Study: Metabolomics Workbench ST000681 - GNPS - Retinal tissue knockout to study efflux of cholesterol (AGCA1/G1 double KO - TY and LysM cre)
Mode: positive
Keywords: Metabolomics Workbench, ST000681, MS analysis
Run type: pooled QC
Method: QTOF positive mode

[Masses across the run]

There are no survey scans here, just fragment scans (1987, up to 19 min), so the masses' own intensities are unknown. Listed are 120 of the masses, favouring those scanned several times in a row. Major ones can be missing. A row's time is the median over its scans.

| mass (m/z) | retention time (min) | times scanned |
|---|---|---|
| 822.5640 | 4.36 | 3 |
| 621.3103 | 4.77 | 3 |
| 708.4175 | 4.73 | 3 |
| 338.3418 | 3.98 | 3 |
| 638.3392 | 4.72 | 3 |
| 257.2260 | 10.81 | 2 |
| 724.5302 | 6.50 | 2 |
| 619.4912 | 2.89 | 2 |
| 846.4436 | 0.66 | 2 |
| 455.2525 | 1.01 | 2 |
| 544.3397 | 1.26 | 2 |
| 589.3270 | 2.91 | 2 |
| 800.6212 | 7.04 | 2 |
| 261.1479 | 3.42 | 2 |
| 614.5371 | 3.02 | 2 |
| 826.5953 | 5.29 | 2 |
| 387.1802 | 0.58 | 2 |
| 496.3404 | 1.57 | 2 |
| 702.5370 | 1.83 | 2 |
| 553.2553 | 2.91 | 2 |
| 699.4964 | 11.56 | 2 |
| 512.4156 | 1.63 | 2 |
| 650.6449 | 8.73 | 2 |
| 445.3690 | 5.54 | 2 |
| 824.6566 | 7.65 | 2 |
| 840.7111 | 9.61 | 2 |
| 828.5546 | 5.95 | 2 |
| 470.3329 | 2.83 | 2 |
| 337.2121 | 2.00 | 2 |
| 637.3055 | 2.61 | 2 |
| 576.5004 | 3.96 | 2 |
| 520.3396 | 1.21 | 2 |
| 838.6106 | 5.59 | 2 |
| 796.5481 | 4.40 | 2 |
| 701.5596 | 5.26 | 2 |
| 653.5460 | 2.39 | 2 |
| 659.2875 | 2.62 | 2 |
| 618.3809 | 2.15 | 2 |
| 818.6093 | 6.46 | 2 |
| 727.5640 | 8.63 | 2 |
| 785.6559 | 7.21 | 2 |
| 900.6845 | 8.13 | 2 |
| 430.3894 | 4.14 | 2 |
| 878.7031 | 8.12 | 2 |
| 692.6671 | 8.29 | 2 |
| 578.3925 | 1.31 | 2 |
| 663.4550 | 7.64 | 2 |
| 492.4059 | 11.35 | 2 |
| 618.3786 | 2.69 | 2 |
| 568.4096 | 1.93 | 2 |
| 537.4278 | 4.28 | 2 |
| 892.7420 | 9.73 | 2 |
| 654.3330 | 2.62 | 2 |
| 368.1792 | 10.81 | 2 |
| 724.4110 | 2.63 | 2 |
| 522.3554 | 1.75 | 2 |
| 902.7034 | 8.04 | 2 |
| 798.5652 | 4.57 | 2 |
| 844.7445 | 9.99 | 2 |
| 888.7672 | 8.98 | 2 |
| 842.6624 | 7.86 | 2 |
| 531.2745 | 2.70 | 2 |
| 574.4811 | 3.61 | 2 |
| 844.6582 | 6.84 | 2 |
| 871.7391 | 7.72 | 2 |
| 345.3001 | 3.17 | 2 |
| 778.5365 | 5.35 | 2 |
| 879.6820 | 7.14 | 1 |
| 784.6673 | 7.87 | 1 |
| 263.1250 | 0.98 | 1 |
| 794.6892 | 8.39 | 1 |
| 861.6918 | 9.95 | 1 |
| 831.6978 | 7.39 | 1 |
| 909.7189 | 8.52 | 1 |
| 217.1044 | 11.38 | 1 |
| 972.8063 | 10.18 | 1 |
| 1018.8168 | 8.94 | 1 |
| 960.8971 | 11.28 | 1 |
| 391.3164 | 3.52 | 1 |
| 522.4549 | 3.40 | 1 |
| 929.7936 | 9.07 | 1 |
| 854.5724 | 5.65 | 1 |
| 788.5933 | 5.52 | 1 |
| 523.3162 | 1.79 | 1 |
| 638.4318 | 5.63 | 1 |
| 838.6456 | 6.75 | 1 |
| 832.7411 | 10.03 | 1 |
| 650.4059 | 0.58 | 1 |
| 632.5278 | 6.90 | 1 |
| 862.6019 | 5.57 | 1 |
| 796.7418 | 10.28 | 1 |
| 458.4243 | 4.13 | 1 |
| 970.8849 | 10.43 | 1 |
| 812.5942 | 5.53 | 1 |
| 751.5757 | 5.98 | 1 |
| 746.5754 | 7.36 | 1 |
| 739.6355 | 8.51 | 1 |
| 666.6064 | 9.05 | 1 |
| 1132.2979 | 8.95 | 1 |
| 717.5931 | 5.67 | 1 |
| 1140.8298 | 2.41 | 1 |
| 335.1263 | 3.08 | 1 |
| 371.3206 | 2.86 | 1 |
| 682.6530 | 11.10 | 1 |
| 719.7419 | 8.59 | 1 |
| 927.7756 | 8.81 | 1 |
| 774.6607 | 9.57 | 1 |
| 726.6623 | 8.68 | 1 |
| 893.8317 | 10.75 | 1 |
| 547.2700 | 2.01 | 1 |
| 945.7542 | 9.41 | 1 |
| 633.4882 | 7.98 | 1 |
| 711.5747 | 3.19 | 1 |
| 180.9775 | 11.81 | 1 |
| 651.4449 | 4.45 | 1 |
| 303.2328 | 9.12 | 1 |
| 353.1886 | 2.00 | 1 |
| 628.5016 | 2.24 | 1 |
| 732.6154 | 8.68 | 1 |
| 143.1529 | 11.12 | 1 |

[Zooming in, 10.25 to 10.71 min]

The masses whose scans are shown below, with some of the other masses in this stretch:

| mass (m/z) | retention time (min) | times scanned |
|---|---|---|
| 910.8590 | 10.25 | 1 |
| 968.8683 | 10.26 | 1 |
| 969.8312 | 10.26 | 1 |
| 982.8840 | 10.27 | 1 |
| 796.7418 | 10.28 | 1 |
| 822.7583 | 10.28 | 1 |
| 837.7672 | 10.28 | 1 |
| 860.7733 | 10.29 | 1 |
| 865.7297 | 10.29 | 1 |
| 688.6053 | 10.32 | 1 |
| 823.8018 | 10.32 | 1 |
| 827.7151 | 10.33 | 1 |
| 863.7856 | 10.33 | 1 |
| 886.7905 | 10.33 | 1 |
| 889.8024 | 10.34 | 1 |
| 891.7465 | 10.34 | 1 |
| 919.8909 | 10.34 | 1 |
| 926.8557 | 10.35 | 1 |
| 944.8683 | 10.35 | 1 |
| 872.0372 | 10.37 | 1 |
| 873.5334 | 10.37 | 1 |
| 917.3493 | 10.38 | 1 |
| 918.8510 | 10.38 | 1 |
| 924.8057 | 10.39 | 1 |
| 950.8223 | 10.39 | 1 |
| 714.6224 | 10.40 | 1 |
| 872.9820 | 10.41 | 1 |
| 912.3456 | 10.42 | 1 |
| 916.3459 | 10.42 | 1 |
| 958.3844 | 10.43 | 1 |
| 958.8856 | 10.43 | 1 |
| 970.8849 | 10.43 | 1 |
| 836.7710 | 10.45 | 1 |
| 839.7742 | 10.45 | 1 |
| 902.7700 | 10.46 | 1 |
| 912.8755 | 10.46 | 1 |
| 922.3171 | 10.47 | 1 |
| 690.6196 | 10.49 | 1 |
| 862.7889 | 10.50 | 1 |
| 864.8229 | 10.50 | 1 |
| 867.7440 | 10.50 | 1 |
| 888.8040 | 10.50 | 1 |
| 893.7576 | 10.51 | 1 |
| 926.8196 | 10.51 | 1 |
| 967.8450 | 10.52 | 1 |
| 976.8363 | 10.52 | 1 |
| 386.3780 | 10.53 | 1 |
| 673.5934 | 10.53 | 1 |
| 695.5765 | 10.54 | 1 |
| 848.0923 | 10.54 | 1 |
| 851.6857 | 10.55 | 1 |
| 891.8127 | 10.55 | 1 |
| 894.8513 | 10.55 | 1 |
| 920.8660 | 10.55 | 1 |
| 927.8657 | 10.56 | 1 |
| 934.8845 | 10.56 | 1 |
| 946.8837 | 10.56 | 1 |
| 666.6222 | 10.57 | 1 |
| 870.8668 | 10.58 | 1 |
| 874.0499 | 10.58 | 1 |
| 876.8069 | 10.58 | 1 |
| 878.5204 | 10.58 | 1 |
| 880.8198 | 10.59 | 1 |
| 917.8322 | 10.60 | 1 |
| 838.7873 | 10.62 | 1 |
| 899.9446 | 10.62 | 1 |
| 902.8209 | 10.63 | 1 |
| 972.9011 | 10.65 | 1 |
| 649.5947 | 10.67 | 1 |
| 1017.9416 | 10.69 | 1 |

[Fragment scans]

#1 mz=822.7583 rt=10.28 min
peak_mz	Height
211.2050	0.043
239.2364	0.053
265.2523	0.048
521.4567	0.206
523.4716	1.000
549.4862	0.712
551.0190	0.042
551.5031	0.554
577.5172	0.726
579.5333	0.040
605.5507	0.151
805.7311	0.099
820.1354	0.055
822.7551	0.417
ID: [M+NH4]+ of TG 48:1, C51H96O6 (rule-based lipid annotation).
Assigned peaks: 822.7551 = precursor; 805.7311 = C51H97O6+ (NH3 lost); 605.5507 = C39H73O4+; 577.5172 = C37H69O4+; 551.5031 = C35H67O4+; 549.4862 = C35H65O4+; 523.4716 = C33H63O4+; 521.4567 = C33H61O4+; 265.2523 = C18H33O+; 239.2364 = C16H31O+; 211.2050 = C14H27O+

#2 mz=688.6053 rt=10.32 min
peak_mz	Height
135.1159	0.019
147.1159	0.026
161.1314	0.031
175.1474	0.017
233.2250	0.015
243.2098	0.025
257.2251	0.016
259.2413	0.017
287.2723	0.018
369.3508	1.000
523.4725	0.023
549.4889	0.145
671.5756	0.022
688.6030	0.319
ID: Level 3: CE 20:5 | C47H74O2 | [M+NH4]+.
Assigned peaks: 688.6030 = precursor; 369.3508 = C27H45+

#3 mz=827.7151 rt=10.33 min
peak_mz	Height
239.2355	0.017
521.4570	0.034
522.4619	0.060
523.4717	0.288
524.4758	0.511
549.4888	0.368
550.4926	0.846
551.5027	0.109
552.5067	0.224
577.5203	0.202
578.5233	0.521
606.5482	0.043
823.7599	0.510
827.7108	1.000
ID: Appears at about the same time as scan 1, and the two masses fit one molecule, C51H96O6, as [M+NH4]+ there and [M+Na]+ here. That would make the ion C51H96NaO6+.

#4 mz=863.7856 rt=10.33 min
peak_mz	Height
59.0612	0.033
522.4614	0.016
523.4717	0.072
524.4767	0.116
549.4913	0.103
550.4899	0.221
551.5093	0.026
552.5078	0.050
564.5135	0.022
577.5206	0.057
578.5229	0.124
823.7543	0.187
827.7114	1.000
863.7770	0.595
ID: Ion formula C53H103N2O6+; adduct and structure open. This ion alone may not settle the call.

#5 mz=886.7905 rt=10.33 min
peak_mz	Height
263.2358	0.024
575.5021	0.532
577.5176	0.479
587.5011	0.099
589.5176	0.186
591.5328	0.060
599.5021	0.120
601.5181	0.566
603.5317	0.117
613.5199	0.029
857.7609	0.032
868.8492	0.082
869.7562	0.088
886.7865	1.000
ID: Level 3: TG 53:4 | C56H100O6 | [M+NH4]+.
Assigned peaks: 886.7865 = precursor; 869.7562 = C56H101O6+ (NH3 lost); 857.7609 = C55H101O6+ (CH3N lost); 613.5199 = C40H69O4+; 603.5317 = C39H71O4+; 601.5181 = C39H69O4+; 599.5021 = C39H67O4+; 591.5328 = C38H71O4+; 589.5176 = C38H69O4+; 587.5011 = C38H67O4+; 577.5176 = C37H69O4+; 575.5021 = C37H67O4+; 263.2358 = C18H31O+

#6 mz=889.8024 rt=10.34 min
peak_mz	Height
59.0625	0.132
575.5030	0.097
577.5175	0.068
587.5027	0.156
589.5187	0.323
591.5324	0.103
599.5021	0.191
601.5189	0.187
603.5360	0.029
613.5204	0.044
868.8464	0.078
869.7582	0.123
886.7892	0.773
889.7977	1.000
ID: Best ion formula, uncertain: C55H105N2O6+. This ion alone may not settle the call.

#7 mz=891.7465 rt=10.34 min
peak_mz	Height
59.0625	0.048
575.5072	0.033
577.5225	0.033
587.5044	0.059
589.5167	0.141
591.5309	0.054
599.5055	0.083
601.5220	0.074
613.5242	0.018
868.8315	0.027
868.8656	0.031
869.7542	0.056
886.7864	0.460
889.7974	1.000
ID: Elutes with scan 5, and the two masses fit one molecule, C56H100O6, as [M+NH4]+ there and [M+Na]+ here. That would make the ion C56H100NaO6+.

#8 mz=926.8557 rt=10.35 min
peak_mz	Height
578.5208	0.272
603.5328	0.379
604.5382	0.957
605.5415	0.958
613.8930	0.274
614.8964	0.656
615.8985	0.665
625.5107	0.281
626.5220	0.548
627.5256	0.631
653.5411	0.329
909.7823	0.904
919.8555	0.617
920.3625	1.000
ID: Best ion formula, uncertain: C60H112NO5+. This ion alone may not settle the call.

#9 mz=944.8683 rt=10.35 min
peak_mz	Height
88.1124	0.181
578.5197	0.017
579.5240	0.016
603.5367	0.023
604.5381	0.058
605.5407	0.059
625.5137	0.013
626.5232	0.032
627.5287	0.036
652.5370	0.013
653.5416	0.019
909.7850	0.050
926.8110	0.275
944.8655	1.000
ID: Best ion formula, uncertain: C60H114NO6+.

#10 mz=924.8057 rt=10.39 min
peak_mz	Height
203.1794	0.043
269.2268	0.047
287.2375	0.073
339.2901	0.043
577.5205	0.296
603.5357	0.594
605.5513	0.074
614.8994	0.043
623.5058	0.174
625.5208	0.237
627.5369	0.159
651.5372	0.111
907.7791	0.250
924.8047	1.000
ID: Ion formula C59H106NO6+; adduct and structure open. (p = 1.00). Likely class: Glycerolipids.
Assigned peaks: 924.8047 = precursor; 907.7791 = C59H103O6+ (NH3 lost); 651.5372 = C43H71O4+; 627.5369 = C41H71O4+; 625.5208 = C41H69O4+; 623.5058 = C41H67O4+; 605.5513 = C39H73O4+; 603.5357 = C39H71O4+; 339.2901 = C21H39O3+; 287.2375 = C20H31O+; 269.2268 = C20H29+; 203.1794 = C15H23+

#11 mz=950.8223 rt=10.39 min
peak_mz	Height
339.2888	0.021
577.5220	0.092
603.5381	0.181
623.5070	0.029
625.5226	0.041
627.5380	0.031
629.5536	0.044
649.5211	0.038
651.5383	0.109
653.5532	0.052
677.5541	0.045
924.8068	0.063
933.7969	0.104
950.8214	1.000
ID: Ion formula C61H108NO6+; adduct and structure open. (p = 1.00). Likely class: Glycerolipids.
Assigned peaks: 950.8214 = precursor; 924.8068 = C59H106NO6+ (C2H2 lost); 677.5541 = C45H73O4+; 653.5532 = C43H73O4+; 651.5383 = C43H71O4+; 649.5211 = C43H69O4+; 629.5536 = C41H73O4+; 627.5380 = C41H71O4+; 625.5226 = C41H69O4+; 623.5070 = C41H67O4+; 339.2888 = C21H39O3+

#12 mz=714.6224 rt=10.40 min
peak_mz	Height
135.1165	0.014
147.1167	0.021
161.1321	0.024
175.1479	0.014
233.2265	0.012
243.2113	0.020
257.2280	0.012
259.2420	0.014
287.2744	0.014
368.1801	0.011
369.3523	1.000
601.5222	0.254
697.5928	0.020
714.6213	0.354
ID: Ion formula C49H80NO2+; adduct and structure open. (p = 1.00). Likely class: Steroids and steroid derivatives.
Assigned peaks: 714.6213 = precursor; 369.3523 = C27H45+

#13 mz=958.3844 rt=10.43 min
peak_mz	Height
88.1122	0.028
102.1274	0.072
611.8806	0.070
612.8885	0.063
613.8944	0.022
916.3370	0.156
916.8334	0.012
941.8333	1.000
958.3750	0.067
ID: Neutral losses: C3H6 to 916.3370. By mass alone: 102.1274 C6H16N+. No formula scored well. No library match.

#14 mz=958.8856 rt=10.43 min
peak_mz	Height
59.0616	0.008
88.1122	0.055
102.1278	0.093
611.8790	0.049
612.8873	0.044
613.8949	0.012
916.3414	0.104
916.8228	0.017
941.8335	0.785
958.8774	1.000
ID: Best ion formula, uncertain: C61H116NO6+. A better scan would help confirm this.

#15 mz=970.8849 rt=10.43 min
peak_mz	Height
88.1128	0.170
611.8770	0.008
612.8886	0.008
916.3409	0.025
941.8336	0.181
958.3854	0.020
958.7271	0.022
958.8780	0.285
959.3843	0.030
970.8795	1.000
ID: Best ion formula, uncertain: C62H116NO6+. (p = 0.71)

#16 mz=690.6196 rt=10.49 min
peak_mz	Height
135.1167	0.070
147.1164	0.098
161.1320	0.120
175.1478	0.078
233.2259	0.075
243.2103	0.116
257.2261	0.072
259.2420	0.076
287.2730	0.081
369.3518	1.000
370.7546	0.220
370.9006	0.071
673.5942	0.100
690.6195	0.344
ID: Fragments are those of a cholesteryl ester. Mass fits CE 20:4, C47H76O2, as [M+NH4]+. Double-bond position and branching are not determined.
Assigned peaks: 690.6195 = precursor; 673.5942 = C47H77O2+ (NH3 lost); 369.3518 = C27H45+; 287.2730 = C21H35+; 259.2420 = C19H31+; 257.2261 = C19H29+; 243.2103 = C18H27+; 233.2259 = C17H29+; 175.1478 = C13H19+; 161.1320 = C12H17+; 147.1164 = C11H15+; 135.1167 = C10H15+

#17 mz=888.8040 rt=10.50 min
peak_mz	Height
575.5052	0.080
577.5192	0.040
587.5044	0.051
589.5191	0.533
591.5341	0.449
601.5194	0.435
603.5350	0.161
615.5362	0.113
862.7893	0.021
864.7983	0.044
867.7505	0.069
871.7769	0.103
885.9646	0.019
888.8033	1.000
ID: triacylglycerol; TG 53:3; C56H102O6; [M+NH4]+.
Assigned peaks: 888.8033 = precursor; 871.7769 = C56H103O6+ (NH3 lost); 615.5362 = C40H71O4+; 603.5350 = C39H71O4+; 601.5194 = C39H69O4+; 591.5341 = C38H71O4+; 589.5191 = C38H69O4+; 587.5044 = C38H67O4+; 577.5192 = C37H69O4+; 575.5052 = C37H67O4+

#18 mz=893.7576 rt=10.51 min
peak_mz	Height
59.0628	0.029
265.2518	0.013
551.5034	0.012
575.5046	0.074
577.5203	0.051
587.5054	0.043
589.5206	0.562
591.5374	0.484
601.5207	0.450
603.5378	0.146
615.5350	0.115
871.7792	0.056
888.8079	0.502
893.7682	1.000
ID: Comes out with scan 17, and the two masses fit one molecule, C56H102O6, as [M+NH4]+ there and [M+Na]+ here. That would make the ion C56H102NaO6+.
Assigned peaks: 603.5378 = C39H71O4+; 601.5207 = C39H69O4+; 591.5374 = C38H71O4+; 589.5206 = C38H69O4+; 587.5054 = C38H67O4+

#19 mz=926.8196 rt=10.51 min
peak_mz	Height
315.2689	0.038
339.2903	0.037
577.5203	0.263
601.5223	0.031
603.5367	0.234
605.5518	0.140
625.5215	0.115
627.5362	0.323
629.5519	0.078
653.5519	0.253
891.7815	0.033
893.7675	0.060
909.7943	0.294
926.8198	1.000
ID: Ion formula C59H108NO6+; adduct and structure open. (p = 1.00). Likely class: Glycerolipids.
Assigned peaks: 926.8198 = precursor; 909.7943 = C59H105O6+ (NH3 lost); 891.7815 = C59H103O5+ (H2O + NH3 lost); 653.5519 = C43H73O4+; 629.5519 = C41H73O4+; 627.5362 = C41H71O4+; 625.5215 = C41H69O4+; 603.5367 = C39H71O4+; 601.5223 = C39H69O4+; 577.5203 = C37H69O4+; 339.2903 = C21H39O3+; 315.2689 = C22H35O+

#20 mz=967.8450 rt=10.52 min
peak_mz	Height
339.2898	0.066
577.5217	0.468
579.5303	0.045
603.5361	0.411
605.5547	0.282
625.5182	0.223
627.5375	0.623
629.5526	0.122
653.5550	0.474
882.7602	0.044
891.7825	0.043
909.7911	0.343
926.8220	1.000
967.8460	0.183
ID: Best ion formula, uncertain: C61H111N2O6+. This ion alone may not settle the call. (p = 0.65).
Assigned peaks: 967.8460 = precursor; 926.8220 = C59H108NO6+ (C2H3N lost); 909.7911 = C59H105O6+ (C2H6N2 lost); 882.7602 = C56H100NO6+ (C5H11N lost); 653.5550 = C42H73N2O3+; 629.5526 = C41H73O4+; 627.5375 = C41H71O4+; 579.5303 = C37H71O4+; 339.2898 = C21H39O3+

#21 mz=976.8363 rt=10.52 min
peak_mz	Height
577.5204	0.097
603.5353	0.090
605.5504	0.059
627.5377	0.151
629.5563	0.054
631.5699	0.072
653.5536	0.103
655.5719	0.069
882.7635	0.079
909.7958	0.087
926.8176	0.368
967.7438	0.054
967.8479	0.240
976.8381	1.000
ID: Ion formula C63H110NO6+; adduct and structure open. (p = 0.91). Likely class: Glycerolipids.
Assigned peaks: 976.8381 = precursor; 926.8176 = C59H108NO6+ (C4H2 lost); 909.7958 = C59H105O6+ (C4H5N lost); 882.7635 = C60H100NO3+; 653.5536 = C43H73O4+; 631.5699 = C41H75O4+; 627.5377 = C41H71O4+; 605.5504 = C39H73O4+; 603.5353 = C39H71O4+

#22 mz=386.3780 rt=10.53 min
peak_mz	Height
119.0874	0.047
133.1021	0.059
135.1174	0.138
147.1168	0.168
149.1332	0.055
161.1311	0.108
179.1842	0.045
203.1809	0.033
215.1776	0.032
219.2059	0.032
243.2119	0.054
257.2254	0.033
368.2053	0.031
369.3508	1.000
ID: Ion formula C27H48N+; adduct and structure open. (p = 1.00). Likely class: Steroids and steroid derivatives.
Assigned peaks: 369.3508 = C27H45+ (NH3 lost); 243.2119 = C18H27+ (C9H21N lost); 161.1311 = C12H17+; 149.1332 = C11H17+; 147.1168 = C11H15+; 135.1174 = C10H15+; 133.1021 = C10H13+

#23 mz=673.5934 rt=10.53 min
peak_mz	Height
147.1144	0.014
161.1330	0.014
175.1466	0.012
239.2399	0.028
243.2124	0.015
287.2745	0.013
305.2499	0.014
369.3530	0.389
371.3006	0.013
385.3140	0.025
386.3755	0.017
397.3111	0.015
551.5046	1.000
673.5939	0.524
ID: Comes out with scan 16, and the two masses fit one molecule, C47H76O2, as [M+NH4]+ there and [M+H]+ here. That would make the ion C47H77O2+.

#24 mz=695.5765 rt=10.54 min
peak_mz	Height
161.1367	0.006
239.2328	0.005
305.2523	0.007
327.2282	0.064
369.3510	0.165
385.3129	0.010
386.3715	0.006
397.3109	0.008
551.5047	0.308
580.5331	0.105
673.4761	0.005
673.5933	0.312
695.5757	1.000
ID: Comes out with scan 16, and together they fit one molecule, C47H76O2, as [M+NH4]+ there and [M+Na]+ here. The ion is then C47H76NaO2+.

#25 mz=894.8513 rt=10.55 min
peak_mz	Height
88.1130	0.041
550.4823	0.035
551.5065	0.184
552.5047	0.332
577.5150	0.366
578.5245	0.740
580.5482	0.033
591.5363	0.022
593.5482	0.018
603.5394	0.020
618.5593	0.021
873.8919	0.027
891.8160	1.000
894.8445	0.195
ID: Ion formula C56H112NO6+; adduct and structure open. Much of the strong signal is not assigned to this ion.

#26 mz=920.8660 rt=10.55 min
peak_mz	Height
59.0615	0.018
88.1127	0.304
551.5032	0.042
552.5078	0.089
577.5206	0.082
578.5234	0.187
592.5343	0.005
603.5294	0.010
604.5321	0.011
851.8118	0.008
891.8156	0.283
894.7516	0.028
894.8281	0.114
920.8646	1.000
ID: By mass alone: 88.1127 C5H14N+, 59.0615 C2H7N2+. No formula scored well. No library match.

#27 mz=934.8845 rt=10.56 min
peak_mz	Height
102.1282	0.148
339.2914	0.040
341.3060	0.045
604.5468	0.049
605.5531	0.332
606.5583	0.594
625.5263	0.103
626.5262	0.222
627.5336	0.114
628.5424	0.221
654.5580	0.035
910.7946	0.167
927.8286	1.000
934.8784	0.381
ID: Best ion formula, uncertain: C59H116NO6+. Much of the strong signal is not assigned to this ion.

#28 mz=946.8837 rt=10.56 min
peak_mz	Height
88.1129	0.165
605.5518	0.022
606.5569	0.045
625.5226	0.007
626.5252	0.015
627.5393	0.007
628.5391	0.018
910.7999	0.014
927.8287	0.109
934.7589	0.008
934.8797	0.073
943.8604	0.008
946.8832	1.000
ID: Best ion formula, uncertain: C60H116NO6+. (p = 0.71).
Assigned peaks: 946.8832 = precursor; 605.5518 = C39H73O4+

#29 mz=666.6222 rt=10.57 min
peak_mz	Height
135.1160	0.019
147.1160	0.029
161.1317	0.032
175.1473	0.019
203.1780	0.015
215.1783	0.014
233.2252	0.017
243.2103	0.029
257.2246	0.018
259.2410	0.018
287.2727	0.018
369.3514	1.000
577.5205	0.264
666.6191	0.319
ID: Ion formula C45H80NO2+; adduct and structure open. (p = 1.00). Likely class: Steroids and steroid derivatives.
Assigned peaks: 666.6191 = precursor; 369.3514 = C27H45+

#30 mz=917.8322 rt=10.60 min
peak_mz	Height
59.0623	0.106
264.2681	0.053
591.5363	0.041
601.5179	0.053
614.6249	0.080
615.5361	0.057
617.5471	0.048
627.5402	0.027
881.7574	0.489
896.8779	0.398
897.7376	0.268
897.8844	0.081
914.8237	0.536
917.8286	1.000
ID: Ion formula C57H109N2O6+; adduct and structure open. This ion alone may not settle the call. Much of the strong signal is not assigned to this ion.

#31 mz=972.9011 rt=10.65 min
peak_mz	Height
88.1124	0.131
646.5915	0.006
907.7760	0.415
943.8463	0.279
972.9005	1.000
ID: Best ion formula, uncertain: C62H118NO6+. A better scan would help confirm this.

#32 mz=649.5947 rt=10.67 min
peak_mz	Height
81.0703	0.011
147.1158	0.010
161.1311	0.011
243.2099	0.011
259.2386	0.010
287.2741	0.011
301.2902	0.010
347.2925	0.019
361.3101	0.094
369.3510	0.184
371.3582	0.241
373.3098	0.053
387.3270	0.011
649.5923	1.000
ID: Ion formula C45H77O2+; adduct and structure open. (p = 1.00). Likely class: Steroids and steroid derivatives.
Assigned peaks: 649.5923 = precursor; 387.3270 = C26H43O2+; 373.3098 = C25H41O2+; 369.3510 = C27H45+; 361.3101 = C24H41O2+; 347.2925 = C23H39O2+; 301.2902 = C22H37+; 287.2741 = C21H35+; 243.2099 = C18H27+; 161.1311 = C12H17+; 81.0703 = C6H9+

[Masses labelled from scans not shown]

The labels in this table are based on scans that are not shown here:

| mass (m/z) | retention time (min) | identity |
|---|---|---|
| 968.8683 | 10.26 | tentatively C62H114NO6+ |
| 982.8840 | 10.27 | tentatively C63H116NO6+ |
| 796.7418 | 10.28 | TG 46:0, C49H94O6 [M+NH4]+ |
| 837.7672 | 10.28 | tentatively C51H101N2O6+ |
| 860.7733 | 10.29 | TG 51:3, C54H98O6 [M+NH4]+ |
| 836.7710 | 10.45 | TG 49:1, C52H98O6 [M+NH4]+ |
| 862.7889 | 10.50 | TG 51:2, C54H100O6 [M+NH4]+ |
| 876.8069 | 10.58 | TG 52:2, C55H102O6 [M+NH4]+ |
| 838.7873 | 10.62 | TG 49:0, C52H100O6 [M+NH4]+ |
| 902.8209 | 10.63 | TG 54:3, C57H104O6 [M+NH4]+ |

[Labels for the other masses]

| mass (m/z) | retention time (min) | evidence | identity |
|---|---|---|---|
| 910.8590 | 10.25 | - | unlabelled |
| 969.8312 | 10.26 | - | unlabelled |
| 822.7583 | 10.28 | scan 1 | TG 48:1, C51H96O6 [M+NH4]+ |
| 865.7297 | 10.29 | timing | probably [M+Na]+ of the molecule that gives 860.7733 (TG 51:3) |
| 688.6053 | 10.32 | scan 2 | CE 20:5, C47H74O2 [M+NH4]+ |
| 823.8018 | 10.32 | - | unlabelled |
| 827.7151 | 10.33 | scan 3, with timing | probably [M+Na]+ of the molecule that gives 822.7583 (TG 48:1) |
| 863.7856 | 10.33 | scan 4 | probably C53H103N2O6+ |
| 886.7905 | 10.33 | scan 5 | TG 53:4, C56H100O6 [M+NH4]+ |
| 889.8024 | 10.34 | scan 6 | tentatively C55H105N2O6+ |
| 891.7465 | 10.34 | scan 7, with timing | probably [M+Na]+ of the molecule that gives 886.7905 (TG 53:4) |
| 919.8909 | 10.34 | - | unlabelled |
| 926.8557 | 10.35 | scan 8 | tentatively C60H112NO5+ |
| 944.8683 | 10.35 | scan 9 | tentatively C60H114NO6+ |
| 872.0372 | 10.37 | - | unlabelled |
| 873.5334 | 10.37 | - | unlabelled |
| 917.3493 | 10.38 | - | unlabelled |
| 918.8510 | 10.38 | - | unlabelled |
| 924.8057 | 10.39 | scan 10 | C59H106NO6+ |
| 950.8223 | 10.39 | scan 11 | C61H108NO6+ |
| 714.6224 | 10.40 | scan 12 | C49H80NO2+ |
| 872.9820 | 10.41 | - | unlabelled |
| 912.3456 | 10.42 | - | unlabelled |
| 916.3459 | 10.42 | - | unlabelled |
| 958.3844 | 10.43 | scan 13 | unlabelled |
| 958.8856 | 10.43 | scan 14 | tentatively C61H116NO6+ |
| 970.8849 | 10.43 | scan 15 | tentatively C62H116NO6+ |
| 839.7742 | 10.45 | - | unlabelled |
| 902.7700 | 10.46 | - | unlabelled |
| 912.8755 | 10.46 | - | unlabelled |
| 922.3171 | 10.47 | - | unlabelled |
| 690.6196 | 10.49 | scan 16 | CE 20:4, C47H76O2 [M+NH4]+ |
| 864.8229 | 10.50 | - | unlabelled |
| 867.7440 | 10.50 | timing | probably [M+Na]+ of the molecule that gives 862.7889 (TG 51:2) |
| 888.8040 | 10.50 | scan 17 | TG 53:3, C56H102O6 [M+NH4]+ |
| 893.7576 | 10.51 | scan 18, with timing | probably [M+Na]+ of the molecule that gives 888.8040 (TG 53:3) |
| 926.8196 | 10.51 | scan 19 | C59H108NO6+ |
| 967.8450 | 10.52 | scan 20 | tentatively C61H111N2O6+ |
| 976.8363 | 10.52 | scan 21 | C63H110NO6+ |
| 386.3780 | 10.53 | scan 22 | C27H48N+ |
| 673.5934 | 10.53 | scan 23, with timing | probably [M+H]+ of the molecule that gives 690.6196 (CE 20:4) |
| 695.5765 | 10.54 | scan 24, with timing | probably [M+Na]+ of the molecule that gives 690.6196 (CE 20:4) |
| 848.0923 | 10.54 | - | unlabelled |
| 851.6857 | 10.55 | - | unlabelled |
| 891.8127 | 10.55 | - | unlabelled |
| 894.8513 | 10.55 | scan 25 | probably C56H112NO6+ (the spectrum may be mixed) |
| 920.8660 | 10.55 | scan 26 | unlabelled |
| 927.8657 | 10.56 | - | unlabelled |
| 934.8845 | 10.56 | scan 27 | tentatively C59H116NO6+ (the spectrum may be mixed) |
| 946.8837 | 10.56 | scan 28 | tentatively C60H116NO6+ |
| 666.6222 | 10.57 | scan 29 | C45H80NO2+ |
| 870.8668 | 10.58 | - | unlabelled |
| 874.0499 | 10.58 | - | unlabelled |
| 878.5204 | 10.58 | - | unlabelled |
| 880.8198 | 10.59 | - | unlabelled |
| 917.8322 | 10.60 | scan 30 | probably C57H109N2O6+ (the spectrum may be mixed) |
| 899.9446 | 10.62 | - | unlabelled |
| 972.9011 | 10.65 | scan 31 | tentatively C62H118NO6+ |
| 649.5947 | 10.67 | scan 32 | C45H77O2+ |
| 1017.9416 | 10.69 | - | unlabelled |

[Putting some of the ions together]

- At 10.28 min, 2 masses probably come from one molecule, TG 48:1 (C51H96O6): 822.7583 [M+NH4]+ and 827.7151 [M+Na]+.
- At 10.29 min, 2 masses probably come from one molecule, TG 51:3 (C54H98O6): 860.7733 [M+NH4]+ and 865.7297 [M+Na]+.
- At 10.33 min, 2 masses probably come from one molecule, TG 53:4 (C56H100O6): 886.7905 [M+NH4]+ and 891.7465 [M+Na]+.
- At 10.49 min, 3 masses probably come from one molecule, CE 20:4 (C47H76O2): 690.6196 [M+NH4]+, 673.5934 [M+H]+ and 695.5765 [M+Na]+.
- At 10.50 min, 2 masses probably come from one molecule, TG 51:2 (C54H100O6): 862.7889 [M+NH4]+ and 867.7440 [M+Na]+.
- At 10.50 min, 2 masses probably come from one molecule, TG 53:3 (C56H102O6): 888.8040 [M+NH4]+ and 893.7576 [M+Na]+.